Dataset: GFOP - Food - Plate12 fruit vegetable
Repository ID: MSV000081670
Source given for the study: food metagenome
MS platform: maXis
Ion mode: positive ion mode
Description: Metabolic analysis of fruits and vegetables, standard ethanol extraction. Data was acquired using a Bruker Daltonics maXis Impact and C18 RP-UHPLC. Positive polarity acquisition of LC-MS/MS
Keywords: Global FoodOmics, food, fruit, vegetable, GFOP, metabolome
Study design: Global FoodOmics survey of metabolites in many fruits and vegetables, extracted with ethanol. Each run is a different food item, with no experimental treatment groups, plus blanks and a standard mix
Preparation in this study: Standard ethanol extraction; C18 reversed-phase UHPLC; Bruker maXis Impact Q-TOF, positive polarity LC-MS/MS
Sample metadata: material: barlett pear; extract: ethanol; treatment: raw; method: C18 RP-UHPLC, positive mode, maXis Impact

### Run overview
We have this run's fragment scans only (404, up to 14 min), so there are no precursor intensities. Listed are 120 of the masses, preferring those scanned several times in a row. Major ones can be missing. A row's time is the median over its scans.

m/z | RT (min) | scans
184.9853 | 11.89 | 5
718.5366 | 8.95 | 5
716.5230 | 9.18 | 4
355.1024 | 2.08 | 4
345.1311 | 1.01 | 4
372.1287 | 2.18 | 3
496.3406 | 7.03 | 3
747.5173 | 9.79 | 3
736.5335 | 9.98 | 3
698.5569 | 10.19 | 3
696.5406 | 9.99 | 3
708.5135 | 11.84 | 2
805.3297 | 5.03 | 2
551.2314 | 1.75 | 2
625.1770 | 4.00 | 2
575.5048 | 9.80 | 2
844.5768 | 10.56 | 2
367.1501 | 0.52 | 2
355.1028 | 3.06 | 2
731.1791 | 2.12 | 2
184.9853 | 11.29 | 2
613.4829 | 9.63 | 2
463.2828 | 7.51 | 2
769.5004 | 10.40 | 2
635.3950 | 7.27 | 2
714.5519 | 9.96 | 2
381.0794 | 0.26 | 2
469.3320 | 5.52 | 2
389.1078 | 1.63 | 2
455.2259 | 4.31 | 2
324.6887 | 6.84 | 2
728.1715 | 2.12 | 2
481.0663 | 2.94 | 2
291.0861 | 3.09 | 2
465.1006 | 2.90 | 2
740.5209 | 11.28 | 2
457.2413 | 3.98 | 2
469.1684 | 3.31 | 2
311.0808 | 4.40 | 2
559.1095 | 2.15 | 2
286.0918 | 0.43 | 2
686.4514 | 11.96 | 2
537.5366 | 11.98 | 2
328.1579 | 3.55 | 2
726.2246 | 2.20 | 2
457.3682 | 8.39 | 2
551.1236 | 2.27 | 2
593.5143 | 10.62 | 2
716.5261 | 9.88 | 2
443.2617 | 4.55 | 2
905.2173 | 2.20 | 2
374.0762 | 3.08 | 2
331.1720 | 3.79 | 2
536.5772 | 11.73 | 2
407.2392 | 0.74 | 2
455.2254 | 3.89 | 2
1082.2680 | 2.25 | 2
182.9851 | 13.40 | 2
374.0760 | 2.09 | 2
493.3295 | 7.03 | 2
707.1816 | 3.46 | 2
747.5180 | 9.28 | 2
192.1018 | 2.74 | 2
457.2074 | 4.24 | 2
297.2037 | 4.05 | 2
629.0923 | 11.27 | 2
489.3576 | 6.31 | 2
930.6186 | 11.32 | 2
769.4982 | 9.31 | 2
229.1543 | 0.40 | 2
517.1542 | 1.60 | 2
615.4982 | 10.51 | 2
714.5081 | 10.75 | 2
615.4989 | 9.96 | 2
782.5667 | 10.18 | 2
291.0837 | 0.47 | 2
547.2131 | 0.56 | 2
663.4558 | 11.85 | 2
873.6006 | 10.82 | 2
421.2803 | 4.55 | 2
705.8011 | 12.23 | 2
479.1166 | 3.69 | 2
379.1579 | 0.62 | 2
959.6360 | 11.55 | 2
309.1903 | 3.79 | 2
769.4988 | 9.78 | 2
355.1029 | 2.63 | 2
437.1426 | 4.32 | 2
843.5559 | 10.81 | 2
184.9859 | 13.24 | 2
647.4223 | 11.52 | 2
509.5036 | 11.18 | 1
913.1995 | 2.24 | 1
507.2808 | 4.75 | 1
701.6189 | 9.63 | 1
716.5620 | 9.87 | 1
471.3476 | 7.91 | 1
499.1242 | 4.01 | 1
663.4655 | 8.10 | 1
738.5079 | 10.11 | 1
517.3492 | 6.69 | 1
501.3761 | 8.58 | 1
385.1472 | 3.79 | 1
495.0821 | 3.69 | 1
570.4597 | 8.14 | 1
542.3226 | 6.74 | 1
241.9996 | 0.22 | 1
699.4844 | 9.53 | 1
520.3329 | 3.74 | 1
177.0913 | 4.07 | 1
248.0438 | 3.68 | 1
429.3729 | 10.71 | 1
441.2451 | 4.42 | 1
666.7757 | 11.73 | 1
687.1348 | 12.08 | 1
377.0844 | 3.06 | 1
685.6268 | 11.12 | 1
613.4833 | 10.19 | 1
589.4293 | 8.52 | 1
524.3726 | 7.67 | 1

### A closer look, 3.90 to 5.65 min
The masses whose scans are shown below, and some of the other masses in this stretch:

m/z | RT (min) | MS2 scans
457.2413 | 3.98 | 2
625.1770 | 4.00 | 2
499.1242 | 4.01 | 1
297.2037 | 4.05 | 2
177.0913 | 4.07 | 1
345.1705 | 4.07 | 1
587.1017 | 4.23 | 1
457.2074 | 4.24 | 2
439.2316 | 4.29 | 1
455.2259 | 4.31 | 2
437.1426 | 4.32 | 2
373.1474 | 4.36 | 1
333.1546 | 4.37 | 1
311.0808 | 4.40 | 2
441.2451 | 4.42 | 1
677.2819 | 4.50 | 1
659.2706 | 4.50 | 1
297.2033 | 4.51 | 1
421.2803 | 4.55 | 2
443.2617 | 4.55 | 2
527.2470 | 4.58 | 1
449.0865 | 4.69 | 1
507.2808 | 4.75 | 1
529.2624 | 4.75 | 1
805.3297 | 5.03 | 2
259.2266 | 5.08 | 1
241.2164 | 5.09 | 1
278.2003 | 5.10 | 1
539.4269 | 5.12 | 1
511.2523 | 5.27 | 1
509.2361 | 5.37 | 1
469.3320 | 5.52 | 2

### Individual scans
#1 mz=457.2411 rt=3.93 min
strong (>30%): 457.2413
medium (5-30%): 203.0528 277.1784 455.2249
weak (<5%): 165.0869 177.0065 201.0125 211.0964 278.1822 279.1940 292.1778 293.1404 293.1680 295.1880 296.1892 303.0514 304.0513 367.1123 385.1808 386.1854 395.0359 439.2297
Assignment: The ion is C21H38NaO9+. A better scan would help confirm this.

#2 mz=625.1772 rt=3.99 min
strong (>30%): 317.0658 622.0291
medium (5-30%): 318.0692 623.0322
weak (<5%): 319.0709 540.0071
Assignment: The ion is C28H33O16+. Confidence 1.00.
Assigned peaks: 317.0658 C16H13O7+

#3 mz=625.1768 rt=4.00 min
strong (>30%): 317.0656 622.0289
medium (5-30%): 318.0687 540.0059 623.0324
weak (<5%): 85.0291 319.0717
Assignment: The ion is C28H33O16+. Confidence 1.00.
Assigned peaks: 317.0656 C16H13O7+

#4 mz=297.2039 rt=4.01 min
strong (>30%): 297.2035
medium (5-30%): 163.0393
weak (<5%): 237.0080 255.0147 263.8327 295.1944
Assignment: Tentative composition C15H30NaO4+.

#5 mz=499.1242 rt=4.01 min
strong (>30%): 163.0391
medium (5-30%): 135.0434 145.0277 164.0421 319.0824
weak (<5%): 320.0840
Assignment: C25H24O12, seen as [M+H-H2O]+. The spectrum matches Isochlorogenic acid A, O=C(C=Cc1ccc(O)c(O)c1)OC1CC(O)(C(=O)O)CC(OC(=O)C=Cc2ccc(O)c(O)c2)C1O (MSI level 2). The isomer Cynarin (O=C(C=Cc1ccc(O)c(O)c1)OC1CC(OC(=O)C=Cc2ccc(O)c(O)c2)(C(=O)O)CC(O)C1O) fits about as well.
Assigned peaks: 135.0434 C8H7O2+; 145.0277 C9H5O2+; 163.0391 C9H7O3+; 319.0824 C16H15O7+

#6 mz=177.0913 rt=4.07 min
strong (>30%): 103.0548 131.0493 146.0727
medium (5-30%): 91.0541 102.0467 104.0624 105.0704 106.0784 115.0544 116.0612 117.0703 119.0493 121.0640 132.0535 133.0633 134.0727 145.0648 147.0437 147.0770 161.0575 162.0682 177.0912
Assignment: The ion is C11H13O2+. Confidence 1.00.
Assigned peaks: 91.0541 C7H7+; 102.0467 C8H6+•; 103.0548 C8H7+; 105.0704 C8H9+; 115.0544 C9H7+; 117.0703 C9H9+; 119.0493 C8H7O+; 121.0640 C8H9O+; 131.0493 C9H7O+; 134.0727 C9H10O+•; 145.0648 C10H9O+; 146.0727 C10H10O+•; 147.0437 C9H7O2+; 162.0682 C10H10O2+•; 177.0912 precursor

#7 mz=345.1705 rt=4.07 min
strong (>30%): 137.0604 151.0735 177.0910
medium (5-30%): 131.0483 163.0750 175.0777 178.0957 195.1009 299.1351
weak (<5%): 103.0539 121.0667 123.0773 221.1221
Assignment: C20H25O5+; most likely C20H24O5 as [M+H]+. No structure assigned. Confidence 0.94.
Assigned peaks: 103.0539 C8H7+; 131.0483 C9H7O+; 137.0604 C8H9O2+; 163.0750 C10H11O2+; 177.0910 C11H13O2+; 195.1009 C11H15O3+

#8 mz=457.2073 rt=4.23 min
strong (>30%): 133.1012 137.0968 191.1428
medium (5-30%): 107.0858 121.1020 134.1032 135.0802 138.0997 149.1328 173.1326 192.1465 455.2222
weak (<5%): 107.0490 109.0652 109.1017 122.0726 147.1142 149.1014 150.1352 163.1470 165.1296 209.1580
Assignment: C22H33O10+; most likely C22H32O10 as [M+H]+. No structure assigned. Confidence 0.95.
Assigned peaks: 107.0858 C8H11+; 109.0652 C7H9O+; 121.1020 C9H13+; 133.1012 C10H13+; 135.0802 C9H11O+; 137.0968 C9H13O+; 149.1328 C11H17+; 173.1326 C13H17+; 191.1428 C13H19O+
Structure candidates for C22H32O10 [M+H]+, most likely first: CC1=CC(=O)CC(C)(C)C1C=CC(C)OC1OC(COC(=O)CC(=O)O)C(O)C(O)C1O (in silico): 21%; none of these: 79%

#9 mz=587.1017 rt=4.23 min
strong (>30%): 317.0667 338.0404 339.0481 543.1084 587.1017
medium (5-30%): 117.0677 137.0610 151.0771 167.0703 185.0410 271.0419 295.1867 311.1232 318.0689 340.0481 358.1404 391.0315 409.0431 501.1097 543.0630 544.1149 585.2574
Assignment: C25H24NaO15+; most likely C25H24O15 as [M+Na]+. No structure assigned. Confidence 0.93. Likely class: Flavonoids.
Assigned peaks: 167.0703 C9H11O3+; 271.0419 C9H12NaO8+; 317.0667 C16H13O7+; 339.0481 C16H12NaO7+; 358.1404 C20H22O6+•; 391.0315 C17H11O11+; 543.1084 C24H24NaO13+; 587.1017 precursor
Structure candidates for C25H24O15 [M+Na]+, most likely first: Isorhamnetin 3-(6''-malonylglucoside), COc1cc(-c2oc3cc(O)cc(O)c3c(=O)c2OC2OC(COC(=O)CC(=O)O)C(O)C(O)C2O)ccc1O: 24%; COc1cc(O)c2c(=O)c(OC3OC(COC(=O)CC(=O)O)C(O)C(O)C3O)c(-c3ccc(O)c(O)c3)oc2c1 (in silico): 12%; none of these: 64%

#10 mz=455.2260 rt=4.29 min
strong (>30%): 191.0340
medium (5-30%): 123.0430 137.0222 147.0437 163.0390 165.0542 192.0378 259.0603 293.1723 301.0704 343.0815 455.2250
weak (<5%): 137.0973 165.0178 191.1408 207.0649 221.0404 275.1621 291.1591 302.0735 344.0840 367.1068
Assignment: C21H36NaO9+; most likely C21H36O9 as [M+Na]+. No structure assigned. A better scan would help confirm this. Confidence 0.92.
Assigned peaks: 147.0437 C9H7O2+; 163.0390 C9H7O3+; 165.0542 C9H9O3+; 191.0340 C10H7O4+; 275.1621 C15H24NaO3+; 293.1723 C15H26NaO4+; 455.2250 precursor

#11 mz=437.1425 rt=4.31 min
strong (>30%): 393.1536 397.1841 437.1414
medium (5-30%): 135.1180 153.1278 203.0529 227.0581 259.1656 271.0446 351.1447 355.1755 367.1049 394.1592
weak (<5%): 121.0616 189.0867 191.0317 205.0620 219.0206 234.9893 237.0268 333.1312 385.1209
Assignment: Precursor loses CO2 to 393.1536. Small ions: 153.1278 C10H17O+.

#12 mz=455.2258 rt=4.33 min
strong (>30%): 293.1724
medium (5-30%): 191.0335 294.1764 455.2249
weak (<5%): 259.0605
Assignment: C21H36NaO9+; most likely C21H36O9 as [M+Na]+. No structure assigned. Confidence 0.97.
Assigned peaks: 191.0335 C10H7O4+; 293.1724 C15H26NaO4+; 455.2249 precursor

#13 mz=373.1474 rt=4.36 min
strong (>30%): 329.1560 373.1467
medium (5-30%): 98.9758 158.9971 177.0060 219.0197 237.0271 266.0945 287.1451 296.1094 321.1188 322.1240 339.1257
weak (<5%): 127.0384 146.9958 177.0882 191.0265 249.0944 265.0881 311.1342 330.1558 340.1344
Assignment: C15H26NaO9+; most likely C15H26O9 as [M+Na]+. No structure assigned. Confidence 0.89.
Assigned peaks: 127.0384 C6H7O3+; 177.0882 C9H14NaO2+; 249.0944 C8H18NaO7+; 265.0881 C8H18NaO8+; 287.1451 C12H24NaO6+; 311.1342 C12H23O9+; 321.1188 C13H21O9+; 329.1560 C14H26NaO7+; 373.1467 precursor
Structure candidates for C15H26O9 [M+Na]+, most likely first: CCCCCCOC1OC(COC(=O)CC(=O)O)C(O)C(O)C1O (in silico): 20%; none of these: 80%

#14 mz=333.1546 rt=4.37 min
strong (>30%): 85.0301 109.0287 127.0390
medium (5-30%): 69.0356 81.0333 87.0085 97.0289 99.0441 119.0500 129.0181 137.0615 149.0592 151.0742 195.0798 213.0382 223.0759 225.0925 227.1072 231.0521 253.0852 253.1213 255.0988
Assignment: The ion is C15H25O8+. Confidence 0.99.
Assigned peaks: 81.0333 C5H5O+; 87.0085 C3H3O3+; 97.0289 C5H5O2+; 99.0441 C5H7O2+; 109.0287 C6H5O2+; 119.0500 C8H7O+; 127.0390 C6H7O3+; 129.0181 C5H5O4+; 149.0592 C9H9O2+

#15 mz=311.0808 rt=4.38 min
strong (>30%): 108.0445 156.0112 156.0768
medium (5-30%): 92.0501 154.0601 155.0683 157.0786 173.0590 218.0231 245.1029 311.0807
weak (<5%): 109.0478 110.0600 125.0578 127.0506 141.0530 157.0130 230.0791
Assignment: Likely Sulfadimethoxine, COc1cc(NS(=O)(=O)c2ccc(N)cc2)nc(OC)n1 (C12H14N4O4S, [M+H]+). Confidence 0.79.
Assigned peaks: 92.0501 C6H6N+ (*c1ccc(N)cc1); 108.0445 C6H6NO+; 156.0112 C6H6NO2S+ (*S(=O)(=O)c1ccc(N)cc1); 156.0768 C6H10N3O2+ (*Nc1cc(OC)nc(OC)n1); 218.0231 C6H8N3O4S+ (*S(=O)(=O)Nc1cc(OC)nc(OC)n1); 245.1029 C12H13N4O2+; 311.0807 precursor
Structure candidates for C12H14N4O4S [M+H]+, most likely first: Sulfadimethoxine, COc1cc(NS(=O)(=O)c2ccc(N)cc2)nc(OC)n1: 79%; sulphamoprine, COc1cc(OC)nc(NS(=O)(=O)c2ccc(N)cc2)n1: 9%; Sulfadoxine, COc1ncnc(NS(=O)(=O)c2ccc(N)cc2)c1OC: 5%; none of these: 7%

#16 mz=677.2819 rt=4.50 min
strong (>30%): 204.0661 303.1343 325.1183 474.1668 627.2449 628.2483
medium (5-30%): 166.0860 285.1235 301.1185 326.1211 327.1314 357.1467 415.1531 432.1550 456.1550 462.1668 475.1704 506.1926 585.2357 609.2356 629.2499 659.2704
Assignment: C35H41N4O10+; most likely C35H40N4O10 as [M+H]+. No structure assigned. Confidence 0.99.
Assigned peaks: 166.0860 C9H12NO2+; 204.0661 C11H10NO3+; 285.1235 C16H17N2O3+; 301.1185 C16H17N2O4+; 303.1343 C16H19N2O4+; 325.1183 C18H17N2O4+; 415.1531 C26H23O5+; 432.1550 C24H22N3O5+; 456.1550 C26H22N3O5+; 462.1668 C25H24N3O6+; 474.1668 C26H24N3O6+; 506.1926 C27H28N3O7+; 585.2357 C32H33N4O7+; 609.2356 C34H33N4O7+; 627.2449 C34H35N4O8+; 659.2704 C35H39N4O9+
Structure candidates for C35H40N4O10 [M+H]+, most likely first: Ep-PxB-3, COC(=O)C1C(=O)c2c([nH]c(Cc3[nH]c(C=O)c(C)c3CCO)c2C)C1c1[nH]c(C=C2NC(=O)C(C(O)CO)=C2C)c(C)c1CCC(=O)O (in silico): 11%; none of these: 89%

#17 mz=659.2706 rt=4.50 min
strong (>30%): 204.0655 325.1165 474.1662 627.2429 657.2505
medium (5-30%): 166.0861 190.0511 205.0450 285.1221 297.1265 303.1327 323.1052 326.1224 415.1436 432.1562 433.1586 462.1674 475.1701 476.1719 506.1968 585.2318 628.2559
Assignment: Appears at about the same time as scan 16, and together they fit one molecule, C35H40N4O10, as [M+H]+ there and [M+H-H2O]+ here. That would make the ion C35H39N4O9+.
Assigned peaks: 166.0861 C9H12NO2+; 204.0655 C11H10NO3+; 205.0450 C6H9N2O6+; 285.1221 C16H17N2O3+; 297.1265 C22H17O+; 303.1327 C16H19N2O4+; 325.1165 C15H19NO7+•; 415.1436 C25H21NO5+•; 432.1562 C24H22N3O5+; 474.1662 C26H24N3O6+; 506.1968 C32H28NO5+; 585.2318 C32H33N4O7+; 627.2429 C34H35N4O8+; 628.2559 C34H36N4O8+•
Structure candidates for C35H38N4O9 [M+H]+, most likely first: COC(=O)C1C(=O)c2c([nH]c(Cc3[nH]c(C=O)c(C)c3CCO)c2C)C1c1[nH]c(C=C2NC(=O)C(C3CO3)=C2C)c(C)c1CCC(=O)O (in silico): 15%; none of these: 85%

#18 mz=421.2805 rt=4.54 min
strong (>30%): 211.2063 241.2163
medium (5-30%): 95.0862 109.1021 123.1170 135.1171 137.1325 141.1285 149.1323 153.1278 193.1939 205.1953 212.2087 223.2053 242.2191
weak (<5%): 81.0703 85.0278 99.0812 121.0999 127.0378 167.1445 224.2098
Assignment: Best formula C21H40O8 as [M+H]+; not identified further.
Assigned peaks: 81.0703 C6H9+; 85.0278 C4H5O2+; 95.0862 C7H11+; 99.0812 C6H11O+; 109.1021 C8H13+; 123.1170 C9H15+; 135.1171 C10H15+; 137.1325 C10H17+; 149.1323 C11H17+; 153.1278 C10H17O+; 205.1953 C15H25+; 211.2063 C14H27O+; 223.2053 C15H27O+; 241.2163 C15H29O2+

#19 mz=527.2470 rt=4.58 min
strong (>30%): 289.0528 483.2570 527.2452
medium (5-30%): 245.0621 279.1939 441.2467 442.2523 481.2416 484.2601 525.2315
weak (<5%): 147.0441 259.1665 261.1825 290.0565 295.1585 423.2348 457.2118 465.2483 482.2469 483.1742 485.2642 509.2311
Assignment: C24H40NaO11+; most likely C24H40O11 as [M+Na]+. No structure assigned. Confidence 0.96.
Assigned peaks: 245.0621 C8H14NaO7+; 261.1825 C15H26NaO2+; 279.1939 C15H28NaO3+; 289.0528 C9H14NaO9+; 423.2348 C21H36NaO7+; 441.2467 C21H38NaO8+; 465.2483 C23H38NaO8+; 481.2416 C23H38NaO9+; 483.2570 C23H40NaO9+; 527.2452 precursor

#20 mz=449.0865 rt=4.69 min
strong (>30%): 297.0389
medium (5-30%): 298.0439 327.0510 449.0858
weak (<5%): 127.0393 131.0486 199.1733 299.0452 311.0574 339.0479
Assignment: Likely Mururin A, O=c1cc2oc3cc4c(c5oc(O)cc(c2cc1O)c35)CC(O)C(c1ccc(O)c(O)c1)O4 (C24H16O9, [M+H]+). Confidence 0.77.
Assigned peaks: 127.0393 C6H7O3+; 131.0486 C9H7O+; 297.0389 C16H9O6+; 327.0510 C17H11O7+; 449.0858 precursor
Structure candidates for C24H16O9 [M+H]+, most likely first: Mururin A, O=c1cc2oc3cc4c(c5oc(O)cc(c2cc1O)c35)CC(O)C(c1ccc(O)c(O)c1)O4: 77%; none of these: 23%

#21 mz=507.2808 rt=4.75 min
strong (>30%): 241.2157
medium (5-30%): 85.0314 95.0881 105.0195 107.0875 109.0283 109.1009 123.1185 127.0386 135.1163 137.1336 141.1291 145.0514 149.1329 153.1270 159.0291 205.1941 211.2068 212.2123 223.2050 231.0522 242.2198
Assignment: Tentative composition C24H43O11+. Confidence 0.52.
Assigned peaks: 109.0283 C6H5O2+; 109.1009 C8H13+; 127.0386 C6H7O3+; 135.1163 C10H15+; 149.1329 C11H17+; 153.1270 C10H17O+; 159.0291 C6H7O5+; 205.1941 C15H25+; 211.2068 C14H27O+; 223.2050 C15H27O+; 241.2157 C15H29O2+

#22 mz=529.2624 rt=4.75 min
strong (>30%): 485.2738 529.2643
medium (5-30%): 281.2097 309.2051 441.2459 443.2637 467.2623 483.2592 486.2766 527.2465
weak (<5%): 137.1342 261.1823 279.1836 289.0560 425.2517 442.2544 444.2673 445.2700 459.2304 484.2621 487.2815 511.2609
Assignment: Precursor loses CO2 to 485.2738, C3H2O3 to 443.2637.

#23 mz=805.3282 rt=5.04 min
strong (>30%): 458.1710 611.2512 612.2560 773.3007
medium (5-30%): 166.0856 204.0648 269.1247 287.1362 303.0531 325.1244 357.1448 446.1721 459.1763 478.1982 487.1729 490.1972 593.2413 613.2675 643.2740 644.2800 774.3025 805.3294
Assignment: C41H48N4O13, [M+H]+: Ep-PxB-5 or an isomer (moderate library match). C=CC1=C(C)C(=Cc2[nH]c(C3c4[nH]c(Cc5[nH]c(C=O)c(C)c5CCOC5OC(CO)C(O)C(O)C5O)c(C)c4C(=O)C3C(=O)OC)c(CCC(=O)O)c2C)NC1=O.
Assigned peaks: 166.0856 C9H12NO2+; 204.0648 C11H10NO3+; 269.1247 C11H17N4O4+; 357.1448 C19H21N2O5+; 446.1721 C25H24N3O5+; 458.1710 C26H24N3O5+; 478.1982 C26H28N3O6+; 490.1972 C27H28N3O6+; 773.3007 C40H45N4O12+; 805.3294 precursor

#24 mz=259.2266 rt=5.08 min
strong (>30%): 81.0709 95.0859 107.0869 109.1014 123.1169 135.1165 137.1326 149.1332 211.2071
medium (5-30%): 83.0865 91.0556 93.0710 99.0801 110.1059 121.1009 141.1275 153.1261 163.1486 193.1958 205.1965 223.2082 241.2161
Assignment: C15H31O3+; most likely C15H30O3 as [M+H]+. No structure assigned. Confidence 0.83.
Assigned peaks: 81.0709 C6H9+; 83.0865 C6H11+; 95.0859 C7H11+; 99.0801 C6H11O+; 109.1014 C8H13+; 121.1009 C9H13+; 123.1169 C9H15+; 135.1165 C10H15+; 137.1326 C10H17+; 141.1275 C9H17O+; 163.1486 C12H19+; 193.1958 C14H25+; 241.2161 C15H29O2+

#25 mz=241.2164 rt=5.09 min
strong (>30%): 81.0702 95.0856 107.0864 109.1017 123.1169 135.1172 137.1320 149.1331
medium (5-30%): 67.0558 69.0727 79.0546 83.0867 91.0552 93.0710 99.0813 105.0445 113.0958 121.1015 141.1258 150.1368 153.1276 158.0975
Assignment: Comes out with scan 24, and the two masses fit one molecule, C15H30O3, as [M+H]+ there and [M+H-H2O]+ here. That would make the ion C15H29O2+.
Assigned peaks: 79.0546 C6H7+; 81.0702 C6H9+; 91.0552 C7H7+; 95.0856 C7H11+; 99.0813 C6H11O+; 107.0864 C8H11+; 109.1017 C8H13+; 113.0958 C7H13O+; 121.1015 C9H13+; 123.1169 C9H15+; 137.1320 C10H17+; 153.1276 C10H17O+

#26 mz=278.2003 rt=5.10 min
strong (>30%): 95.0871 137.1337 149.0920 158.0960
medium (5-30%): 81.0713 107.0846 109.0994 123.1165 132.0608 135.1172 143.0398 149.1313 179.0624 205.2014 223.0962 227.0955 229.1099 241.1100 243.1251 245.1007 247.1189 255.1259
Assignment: No confident match or formula.

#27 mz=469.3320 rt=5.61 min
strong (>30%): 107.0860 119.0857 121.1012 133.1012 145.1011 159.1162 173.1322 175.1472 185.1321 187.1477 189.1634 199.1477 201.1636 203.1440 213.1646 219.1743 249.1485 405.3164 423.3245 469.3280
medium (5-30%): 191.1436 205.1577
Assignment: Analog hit: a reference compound | C=C(C)C1CCC2(C(=O)O)CCC3(C)C(CCC4C5(C)CCC(=O)C(C)(C)C5C(O)CC43C)C12 | [M+H]+ | delta -2.0157 | -H2. (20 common, 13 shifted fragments) That gives C30H44O4 ([M+H]+). Probably two fewer hydrogens (one more ring or double bond); the site is not known. The formula is firmer than the structure.
Assigned peaks: 107.0860 C8H11+; 119.0857 C9H11+; 121.1012 C9H13+; 133.1012 C10H13+; 145.1011 C11H13+; 159.1162 C12H15+; 173.1322 C13H17+; 175.1472 C13H19+; 185.1321 C14H17+; 187.1477 C14H19+; 189.1634 C14H21+; 191.1436 C13H19O+; 199.1477 C15H19+; 201.1636 C15H21+; 203.1440 C14H19O+; 205.1577 C14H21O+; 213.1646 C16H21+; 219.1743 C15H23O+; 405.3164 C29H41O+; 469.3280 precursor

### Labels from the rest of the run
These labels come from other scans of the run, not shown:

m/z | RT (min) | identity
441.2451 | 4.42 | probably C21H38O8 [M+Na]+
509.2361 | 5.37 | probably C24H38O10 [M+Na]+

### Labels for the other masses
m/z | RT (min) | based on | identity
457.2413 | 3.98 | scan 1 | probably C21H38NaO9+
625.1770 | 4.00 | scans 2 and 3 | C28H33O16+
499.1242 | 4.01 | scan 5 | putatively Isochlorogenic acid A or an isomer, C25H24O12 [M+H-H2O]+
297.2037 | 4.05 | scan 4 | tentatively C15H30NaO4+
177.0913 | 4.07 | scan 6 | C11H13O2+
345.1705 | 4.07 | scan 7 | probably C20H24O5 [M+H]+
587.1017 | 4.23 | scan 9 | probably C25H24O15 [M+Na]+
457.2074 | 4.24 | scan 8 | probably C22H32O10 [M+H]+
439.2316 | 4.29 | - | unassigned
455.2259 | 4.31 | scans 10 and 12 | probably C21H36O9 [M+Na]+
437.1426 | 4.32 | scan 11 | unassigned
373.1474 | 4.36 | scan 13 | probably C15H26O9 [M+Na]+
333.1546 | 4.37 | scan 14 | C15H25O8+
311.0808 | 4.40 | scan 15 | likely Sulfadimethoxine, C12H14N4O4S [M+H]+, often an added standard
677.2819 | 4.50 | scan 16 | probably C35H40N4O10 [M+H]+
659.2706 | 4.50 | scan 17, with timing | probably [M+H-H2O]+ of the molecule that gives 677.2819 (C35H40N4O10)
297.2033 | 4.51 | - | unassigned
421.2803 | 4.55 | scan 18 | probably C21H40O8 [M+H]+
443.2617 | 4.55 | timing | probably [M+Na]+ of the molecule that gives 421.2803 (C21H40O8)
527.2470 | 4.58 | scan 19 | probably C24H40O11 [M+Na]+
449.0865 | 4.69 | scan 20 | likely Mururin A, C24H16O9 [M+H]+
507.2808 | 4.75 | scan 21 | tentatively C24H43O11+
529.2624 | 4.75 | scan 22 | unassigned
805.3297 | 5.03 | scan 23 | tentatively Ep-PxB-5 or an isomer, C41H48N4O13 [M+H]+
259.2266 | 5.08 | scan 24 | probably C15H30O3 [M+H]+
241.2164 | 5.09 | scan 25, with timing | probably [M+H-H2O]+ of the molecule that gives 259.2266 (C15H30O3)
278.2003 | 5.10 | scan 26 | unassigned
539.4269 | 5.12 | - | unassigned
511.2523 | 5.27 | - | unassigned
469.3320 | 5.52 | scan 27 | probably C30H44O4 [M+H]+

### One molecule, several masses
- At 4.50 min, 2 masses probably come from one molecule, C35H40N4O10: 677.2819 [M+H]+ and 659.2706 [M+H-H2O]+.
- At 4.55 min, 2 masses probably come from one molecule, C21H40O8: 421.2803 [M+H]+ and 443.2617 [M+Na]+.
- At 5.08 min, 2 masses probably come from one molecule, C15H30O3: 259.2266 [M+H]+ and 241.2164 [M+H-H2O]+.